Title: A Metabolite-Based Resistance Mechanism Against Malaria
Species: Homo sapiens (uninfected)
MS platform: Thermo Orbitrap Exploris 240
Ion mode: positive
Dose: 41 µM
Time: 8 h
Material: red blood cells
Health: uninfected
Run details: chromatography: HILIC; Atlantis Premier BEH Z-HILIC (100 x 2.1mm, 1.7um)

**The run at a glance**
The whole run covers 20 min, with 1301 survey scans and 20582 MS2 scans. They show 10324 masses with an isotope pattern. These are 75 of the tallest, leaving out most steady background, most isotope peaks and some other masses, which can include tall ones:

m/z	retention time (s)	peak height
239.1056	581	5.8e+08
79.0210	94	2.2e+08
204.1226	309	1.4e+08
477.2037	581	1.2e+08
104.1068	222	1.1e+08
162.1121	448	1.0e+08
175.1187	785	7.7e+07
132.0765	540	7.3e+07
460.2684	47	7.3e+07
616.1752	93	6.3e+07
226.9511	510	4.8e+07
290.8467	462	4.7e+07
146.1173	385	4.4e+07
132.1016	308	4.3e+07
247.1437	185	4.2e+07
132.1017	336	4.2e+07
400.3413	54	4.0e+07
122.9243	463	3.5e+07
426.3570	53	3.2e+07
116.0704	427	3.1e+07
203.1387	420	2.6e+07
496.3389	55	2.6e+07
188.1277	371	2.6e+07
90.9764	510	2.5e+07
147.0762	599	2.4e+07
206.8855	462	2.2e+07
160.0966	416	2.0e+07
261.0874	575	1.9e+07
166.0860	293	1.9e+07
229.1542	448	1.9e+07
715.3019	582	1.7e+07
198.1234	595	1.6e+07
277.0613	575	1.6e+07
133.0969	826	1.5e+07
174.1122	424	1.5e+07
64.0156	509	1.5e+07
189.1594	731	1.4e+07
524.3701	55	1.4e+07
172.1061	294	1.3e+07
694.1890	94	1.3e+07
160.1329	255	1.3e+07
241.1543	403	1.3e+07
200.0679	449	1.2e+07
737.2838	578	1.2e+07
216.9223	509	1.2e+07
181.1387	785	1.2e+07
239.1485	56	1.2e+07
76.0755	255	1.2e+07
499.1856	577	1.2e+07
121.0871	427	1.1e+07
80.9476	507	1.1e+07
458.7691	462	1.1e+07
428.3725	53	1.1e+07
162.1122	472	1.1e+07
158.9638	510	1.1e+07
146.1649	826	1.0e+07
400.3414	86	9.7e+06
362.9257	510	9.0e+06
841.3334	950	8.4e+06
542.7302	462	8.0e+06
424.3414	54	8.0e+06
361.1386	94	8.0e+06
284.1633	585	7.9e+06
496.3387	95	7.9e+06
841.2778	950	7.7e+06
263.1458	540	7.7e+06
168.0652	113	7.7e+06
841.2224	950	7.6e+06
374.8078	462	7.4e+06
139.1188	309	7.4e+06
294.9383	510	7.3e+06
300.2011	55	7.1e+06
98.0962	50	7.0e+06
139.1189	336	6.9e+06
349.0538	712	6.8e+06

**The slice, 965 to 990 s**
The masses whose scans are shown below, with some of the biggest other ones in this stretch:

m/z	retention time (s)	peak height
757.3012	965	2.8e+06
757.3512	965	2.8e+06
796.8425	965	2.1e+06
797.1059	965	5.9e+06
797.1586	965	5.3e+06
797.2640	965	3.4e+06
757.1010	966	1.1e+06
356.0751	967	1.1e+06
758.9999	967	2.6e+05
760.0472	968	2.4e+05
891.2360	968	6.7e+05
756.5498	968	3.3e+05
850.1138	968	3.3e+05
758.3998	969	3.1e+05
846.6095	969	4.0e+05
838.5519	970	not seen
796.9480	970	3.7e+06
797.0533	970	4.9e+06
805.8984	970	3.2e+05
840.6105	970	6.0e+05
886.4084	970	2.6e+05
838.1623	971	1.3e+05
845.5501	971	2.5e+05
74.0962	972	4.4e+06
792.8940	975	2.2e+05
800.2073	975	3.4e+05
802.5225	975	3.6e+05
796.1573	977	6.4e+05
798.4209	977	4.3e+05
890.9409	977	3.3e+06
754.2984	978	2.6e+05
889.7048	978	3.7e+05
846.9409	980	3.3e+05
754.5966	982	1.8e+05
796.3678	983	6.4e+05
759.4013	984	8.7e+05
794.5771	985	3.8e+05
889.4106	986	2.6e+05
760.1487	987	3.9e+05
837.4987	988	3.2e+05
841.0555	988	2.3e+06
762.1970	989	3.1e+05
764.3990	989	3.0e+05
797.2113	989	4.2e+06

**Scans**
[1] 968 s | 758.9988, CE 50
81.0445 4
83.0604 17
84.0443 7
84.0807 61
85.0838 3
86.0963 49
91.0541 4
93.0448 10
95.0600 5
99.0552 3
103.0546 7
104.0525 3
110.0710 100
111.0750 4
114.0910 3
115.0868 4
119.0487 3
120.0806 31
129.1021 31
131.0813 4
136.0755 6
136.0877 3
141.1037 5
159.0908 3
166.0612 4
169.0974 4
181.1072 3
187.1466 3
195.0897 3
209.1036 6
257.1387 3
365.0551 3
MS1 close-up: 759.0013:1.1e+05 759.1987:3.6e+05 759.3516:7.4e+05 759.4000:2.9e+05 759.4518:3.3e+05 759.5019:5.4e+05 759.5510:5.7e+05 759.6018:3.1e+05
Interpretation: Small ions: 136.0755 C8H10NO+, 129.1021 C6H13N2O+, 120.0806 C8H10N+, 110.0710 C5H8N3+, 93.0448 C5H5N2+, 86.0963 C5H12N+, 84.0807 C5H10N+, 84.0443 C4H6NO+, 83.0604 C4H7N2+. Often a marker: 120.0806 (phenylalanine immonium), 110.0710 (histidine immonium), 86.0963 (leucine or isoleucine immonium); isomers are possible. The spectrum may be mixed.

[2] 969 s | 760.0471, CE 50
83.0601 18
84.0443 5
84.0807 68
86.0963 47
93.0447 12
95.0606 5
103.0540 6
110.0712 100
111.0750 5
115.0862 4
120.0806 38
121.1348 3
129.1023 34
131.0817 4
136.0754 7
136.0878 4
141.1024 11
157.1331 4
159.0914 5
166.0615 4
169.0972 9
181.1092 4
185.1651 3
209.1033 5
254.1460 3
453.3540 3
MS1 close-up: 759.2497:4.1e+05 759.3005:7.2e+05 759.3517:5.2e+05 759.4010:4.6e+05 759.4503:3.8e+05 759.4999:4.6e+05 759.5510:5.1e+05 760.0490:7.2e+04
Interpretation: Small ions: 169.0972 C8H13N2O2+, 141.1024 C7H13N2O+, 136.0754 C8H10NO+, 129.1023 C6H13N2O+, 120.0806 C8H10N+, 110.0712 C5H8N3+, 103.0540 C8H7+, 93.0447 C5H5N2+, 86.0963 C5H12N+, 84.0807 C5H10N+, 84.0443 C4H6NO+, 83.0601 C4H7N2+. Often a marker: 120.0806 (phenylalanine immonium), 110.0712 (histidine immonium), 86.0963 (leucine or isoleucine immonium); isomers are possible. The spectrum may be mixed.

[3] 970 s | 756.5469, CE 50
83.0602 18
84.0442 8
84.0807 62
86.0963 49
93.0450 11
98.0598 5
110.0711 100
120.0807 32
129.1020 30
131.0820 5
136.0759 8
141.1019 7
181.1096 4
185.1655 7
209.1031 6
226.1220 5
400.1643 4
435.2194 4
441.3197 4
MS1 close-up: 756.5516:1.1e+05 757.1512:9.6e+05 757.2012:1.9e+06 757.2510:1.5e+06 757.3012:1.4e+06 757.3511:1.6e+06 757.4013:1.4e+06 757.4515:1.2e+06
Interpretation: Small ions: 141.1019 C7H13N2O+, 136.0759 C8H10NO+, 129.1020 C6H13N2O+, 120.0807 C8H10N+, 110.0711 C5H8N3+, 93.0450 C5H5N2+, 86.0963 C5H12N+, 84.0807 C5H10N+, 84.0442 C4H6NO+, 83.0602 C4H7N2+. Often a marker: 120.0807 (phenylalanine immonium), 110.0711 (histidine immonium), 86.0963 (leucine or isoleucine immonium); isomers are possible. The spectrum may be mixed.

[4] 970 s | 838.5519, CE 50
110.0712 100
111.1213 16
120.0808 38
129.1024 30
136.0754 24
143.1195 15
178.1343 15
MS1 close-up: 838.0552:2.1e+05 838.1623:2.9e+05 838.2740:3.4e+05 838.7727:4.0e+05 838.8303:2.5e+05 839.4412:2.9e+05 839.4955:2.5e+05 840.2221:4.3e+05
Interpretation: Small ions: 136.0754 C8H10NO+, 129.1024 C6H13N2O+, 120.0808 C8H10N+, 110.0712 C5H8N3+. Often a marker: 136.0754 (tyrosine immonium), 120.0808 (phenylalanine immonium), 110.0712 (histidine immonium); isomers are possible.

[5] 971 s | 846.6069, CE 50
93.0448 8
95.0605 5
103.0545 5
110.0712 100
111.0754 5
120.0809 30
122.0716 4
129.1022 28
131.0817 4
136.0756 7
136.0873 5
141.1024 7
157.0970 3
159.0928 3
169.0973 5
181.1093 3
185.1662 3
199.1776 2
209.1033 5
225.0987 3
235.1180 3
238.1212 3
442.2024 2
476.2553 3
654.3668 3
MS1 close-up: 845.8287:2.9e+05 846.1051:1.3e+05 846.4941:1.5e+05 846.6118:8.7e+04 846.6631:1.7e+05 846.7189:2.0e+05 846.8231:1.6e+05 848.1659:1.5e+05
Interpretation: Small ions: 169.0973 C8H13N2O2+, 141.1024 C7H13N2O+, 136.0756 C8H10NO+, 129.1022 C6H13N2O+, 120.0809 C8H10N+, 110.0712 C5H8N3+, 95.0605 C5H7N2+, 93.0448 C5H5N2+. Often a marker: 120.0809 (phenylalanine immonium), 110.0712 (histidine immonium); isomers are possible. The spectrum may be mixed.

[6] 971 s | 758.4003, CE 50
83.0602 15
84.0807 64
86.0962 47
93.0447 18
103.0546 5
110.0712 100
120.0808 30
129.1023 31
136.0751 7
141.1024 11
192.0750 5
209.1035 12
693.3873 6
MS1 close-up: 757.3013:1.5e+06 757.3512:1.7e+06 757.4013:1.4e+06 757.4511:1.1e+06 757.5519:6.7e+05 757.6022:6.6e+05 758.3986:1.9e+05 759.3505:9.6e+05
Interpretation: Small ions: 141.1024 C7H13N2O+, 136.0751 C8H10NO+, 129.1023 C6H13N2O+, 120.0808 C8H10N+, 110.0712 C5H8N3+, 93.0447 C5H5N2+, 86.0962 C5H12N+, 84.0807 C5H10N+, 83.0602 C4H7N2+. Often a marker: 120.0808 (phenylalanine immonium), 110.0712 (histidine immonium), 86.0962 (leucine or isoleucine immonium); isomers are possible. The spectrum may be mixed.

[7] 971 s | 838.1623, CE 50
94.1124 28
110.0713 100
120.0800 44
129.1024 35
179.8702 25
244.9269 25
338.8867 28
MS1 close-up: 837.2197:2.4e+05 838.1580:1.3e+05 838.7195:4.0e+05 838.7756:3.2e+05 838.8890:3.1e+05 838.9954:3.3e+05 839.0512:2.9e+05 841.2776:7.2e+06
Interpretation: Tentative composition C25H43N7O17P3S+. This scan alone may not settle the call. The spectrum may be mixed.
Fragment ions: 129.1024 C6H13N2O+; 120.0800 C8H10N+; 110.0713 C5H8N3+

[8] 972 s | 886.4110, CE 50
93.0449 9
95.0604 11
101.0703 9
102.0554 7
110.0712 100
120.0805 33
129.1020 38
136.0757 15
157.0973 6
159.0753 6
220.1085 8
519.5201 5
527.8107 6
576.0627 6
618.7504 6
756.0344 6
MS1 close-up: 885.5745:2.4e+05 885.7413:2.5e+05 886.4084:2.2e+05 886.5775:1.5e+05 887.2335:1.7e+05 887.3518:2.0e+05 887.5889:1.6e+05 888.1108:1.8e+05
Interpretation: Tentative composition C44H56N9O11+. The spectrum may be mixed.
Fragment ions: 220.1085 C11H14N3O2+; 157.0973 C7H13N2O2+; 136.0757 C8H10NO+; 129.1020 C6H13N2O+; 120.0805 C8H10N+; 110.0712 C5H8N3+; 102.0554 C4H8NO2+; 101.0703 C4H9N2O+; 95.0604 C5H7N2+; 93.0449 C5H5N2+

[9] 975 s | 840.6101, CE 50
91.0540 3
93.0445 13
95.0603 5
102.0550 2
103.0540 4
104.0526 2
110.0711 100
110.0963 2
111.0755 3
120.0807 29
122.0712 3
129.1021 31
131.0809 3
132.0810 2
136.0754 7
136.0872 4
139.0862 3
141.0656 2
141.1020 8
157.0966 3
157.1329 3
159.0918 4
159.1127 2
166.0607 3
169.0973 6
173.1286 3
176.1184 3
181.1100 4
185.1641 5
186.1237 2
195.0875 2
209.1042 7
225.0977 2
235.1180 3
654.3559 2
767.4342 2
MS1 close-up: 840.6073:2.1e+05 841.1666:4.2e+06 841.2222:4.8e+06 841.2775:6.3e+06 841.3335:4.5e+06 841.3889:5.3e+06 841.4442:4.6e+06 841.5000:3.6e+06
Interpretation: Small ions: 169.0973 C8H13N2O2+, 141.1020 C7H13N2O+, 136.0754 C8H10NO+, 129.1021 C6H13N2O+, 120.0807 C8H10N+, 110.0711 C5H8N3+, 95.0603 C5H7N2+, 93.0445 C5H5N2+. Often a marker: 120.0807 (phenylalanine immonium), 110.0711 (histidine immonium); isomers are possible. The spectrum may be mixed.

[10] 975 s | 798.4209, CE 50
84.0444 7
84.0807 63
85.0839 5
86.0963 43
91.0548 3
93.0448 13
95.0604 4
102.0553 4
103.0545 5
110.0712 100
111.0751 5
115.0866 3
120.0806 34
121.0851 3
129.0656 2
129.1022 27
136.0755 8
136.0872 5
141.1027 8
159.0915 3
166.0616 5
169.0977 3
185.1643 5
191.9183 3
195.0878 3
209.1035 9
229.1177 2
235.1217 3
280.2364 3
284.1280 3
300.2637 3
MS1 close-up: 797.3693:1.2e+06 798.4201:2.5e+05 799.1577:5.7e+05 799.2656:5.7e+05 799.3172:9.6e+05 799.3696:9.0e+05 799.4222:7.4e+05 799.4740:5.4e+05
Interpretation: Small ions: 136.0755 C8H10NO+, 129.1022 C6H13N2O+, 120.0806 C8H10N+, 110.0712 C5H8N3+, 103.0545 C8H7+, 93.0448 C5H5N2+, 86.0963 C5H12N+, 84.0807 C5H10N+, 84.0444 C4H6NO+. Often a marker: 120.0806 (phenylalanine immonium), 110.0712 (histidine immonium), 86.0963 (leucine or isoleucine immonium); isomers are possible. The spectrum may be mixed.

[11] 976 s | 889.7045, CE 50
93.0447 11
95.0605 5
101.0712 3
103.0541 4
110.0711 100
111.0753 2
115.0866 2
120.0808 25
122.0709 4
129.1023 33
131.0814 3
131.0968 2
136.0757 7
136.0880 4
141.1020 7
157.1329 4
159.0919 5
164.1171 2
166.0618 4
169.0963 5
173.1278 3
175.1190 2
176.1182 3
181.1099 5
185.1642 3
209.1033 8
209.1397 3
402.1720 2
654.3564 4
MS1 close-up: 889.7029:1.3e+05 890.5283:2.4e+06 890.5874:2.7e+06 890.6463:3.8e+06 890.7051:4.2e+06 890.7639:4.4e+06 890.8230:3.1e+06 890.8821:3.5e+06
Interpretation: Small ions: 141.1020 C7H13N2O+, 136.0757 C8H10NO+, 129.1023 C6H13N2O+, 120.0808 C8H10N+, 110.0711 C5H8N3+, 93.0447 C5H5N2+. Often a marker: 120.0808 (phenylalanine immonium), 110.0711 (histidine immonium); isomers are possible. The spectrum may be mixed.

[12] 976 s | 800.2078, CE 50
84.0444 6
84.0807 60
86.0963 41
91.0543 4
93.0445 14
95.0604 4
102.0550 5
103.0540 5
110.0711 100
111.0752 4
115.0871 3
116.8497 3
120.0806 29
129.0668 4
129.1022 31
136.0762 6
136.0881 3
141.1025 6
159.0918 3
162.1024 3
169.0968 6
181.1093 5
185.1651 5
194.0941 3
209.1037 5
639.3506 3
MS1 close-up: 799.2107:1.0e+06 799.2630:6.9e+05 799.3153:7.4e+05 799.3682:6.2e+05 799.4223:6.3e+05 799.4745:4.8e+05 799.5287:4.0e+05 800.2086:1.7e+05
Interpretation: Small ions: 169.0968 C8H13N2O2+, 141.1025 C7H13N2O+, 129.1022 C6H13N2O+, 120.0806 C8H10N+, 110.0711 C5H8N3+, 103.0540 C8H7+, 93.0445 C5H5N2+, 86.0963 C5H12N+, 84.0807 C5H10N+, 84.0444 C4H6NO+. Often a marker: 120.0806 (phenylalanine immonium), 110.0711 (histidine immonium), 86.0963 (leucine or isoleucine immonium); isomers are possible. The spectrum may be mixed.

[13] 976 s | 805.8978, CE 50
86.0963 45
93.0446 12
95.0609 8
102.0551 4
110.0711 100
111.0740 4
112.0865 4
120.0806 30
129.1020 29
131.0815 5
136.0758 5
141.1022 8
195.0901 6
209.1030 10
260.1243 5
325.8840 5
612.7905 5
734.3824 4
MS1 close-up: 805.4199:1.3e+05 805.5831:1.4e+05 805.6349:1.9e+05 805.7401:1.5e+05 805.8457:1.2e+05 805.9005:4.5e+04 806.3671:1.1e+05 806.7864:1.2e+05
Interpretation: Small ions: 141.1022 C7H13N2O+, 136.0758 C8H10NO+, 131.0815 C5H11N2O2+, 129.1020 C6H13N2O+, 120.0806 C8H10N+, 110.0711 C5H8N3+, 93.0446 C5H5N2+, 86.0963 C5H12N+. Often a marker: 120.0806 (phenylalanine immonium), 110.0711 (histidine immonium), 86.0963 (leucine or isoleucine immonium); isomers are possible. The spectrum may be mixed.

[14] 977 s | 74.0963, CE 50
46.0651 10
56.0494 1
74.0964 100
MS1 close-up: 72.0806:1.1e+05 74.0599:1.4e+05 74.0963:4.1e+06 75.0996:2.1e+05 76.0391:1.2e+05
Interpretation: The ion is C4H12N+. Likely class: Organonitrogen compounds.
Fragment ions: 74.0964 C4H12N+ precursor; 46.0651 C2H8N+ (C2H4 lost)

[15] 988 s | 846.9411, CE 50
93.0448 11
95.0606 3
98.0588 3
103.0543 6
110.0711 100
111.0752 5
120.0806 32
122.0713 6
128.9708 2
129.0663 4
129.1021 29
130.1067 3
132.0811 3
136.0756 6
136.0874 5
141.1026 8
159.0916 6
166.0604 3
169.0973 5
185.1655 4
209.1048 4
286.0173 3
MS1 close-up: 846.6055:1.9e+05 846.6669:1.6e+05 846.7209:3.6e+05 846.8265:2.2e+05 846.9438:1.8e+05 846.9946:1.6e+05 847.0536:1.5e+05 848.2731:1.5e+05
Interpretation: Small ions: 159.0916 C10H11N2+, 136.0756 C8H10NO+, 129.1021 C6H13N2O+, 122.0713 C6H8N3+, 120.0806 C8H10N+, 110.0711 C5H8N3+, 103.0543 C8H7+, 93.0448 C5H5N2+. Often a marker: 120.0806 (phenylalanine immonium), 110.0711 (histidine immonium); isomers are possible. The spectrum may be mixed.

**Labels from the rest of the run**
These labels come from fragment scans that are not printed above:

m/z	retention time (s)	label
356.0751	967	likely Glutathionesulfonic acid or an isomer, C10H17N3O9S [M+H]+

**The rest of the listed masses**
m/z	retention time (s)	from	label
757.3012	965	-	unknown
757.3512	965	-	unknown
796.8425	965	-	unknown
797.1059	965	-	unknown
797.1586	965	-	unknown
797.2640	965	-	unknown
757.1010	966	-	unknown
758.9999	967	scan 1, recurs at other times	unknown (perhaps background, or a peak's tail)
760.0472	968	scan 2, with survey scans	probably an isotope peak of 757.0508
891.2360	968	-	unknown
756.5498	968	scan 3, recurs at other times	unknown (perhaps background, or a peak's tail)
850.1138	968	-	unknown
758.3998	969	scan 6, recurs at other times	unknown (perhaps background, or a peak's tail)
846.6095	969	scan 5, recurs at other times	unknown (perhaps background, or a peak's tail)
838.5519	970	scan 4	unknown
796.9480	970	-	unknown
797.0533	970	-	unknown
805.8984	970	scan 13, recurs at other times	unknown (perhaps background, or a peak's tail)
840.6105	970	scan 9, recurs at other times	unknown (perhaps background, or a peak's tail)
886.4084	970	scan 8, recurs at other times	tentatively C44H56N9O11+ (the spectrum may be mixed) (perhaps background, or a peak's tail)
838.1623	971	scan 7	tentatively C25H43N7O17P3S+ (the spectrum may be mixed)
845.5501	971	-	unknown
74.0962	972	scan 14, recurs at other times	C4H12N+ (perhaps background, or a peak's tail)
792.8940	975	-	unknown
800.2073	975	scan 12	unknown
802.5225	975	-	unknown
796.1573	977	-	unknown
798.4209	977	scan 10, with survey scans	probably an isotope peak of 796.4207
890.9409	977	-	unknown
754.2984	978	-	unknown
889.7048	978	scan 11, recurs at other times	unknown (perhaps background, or a peak's tail)
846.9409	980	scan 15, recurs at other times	unknown (perhaps background, or a peak's tail)
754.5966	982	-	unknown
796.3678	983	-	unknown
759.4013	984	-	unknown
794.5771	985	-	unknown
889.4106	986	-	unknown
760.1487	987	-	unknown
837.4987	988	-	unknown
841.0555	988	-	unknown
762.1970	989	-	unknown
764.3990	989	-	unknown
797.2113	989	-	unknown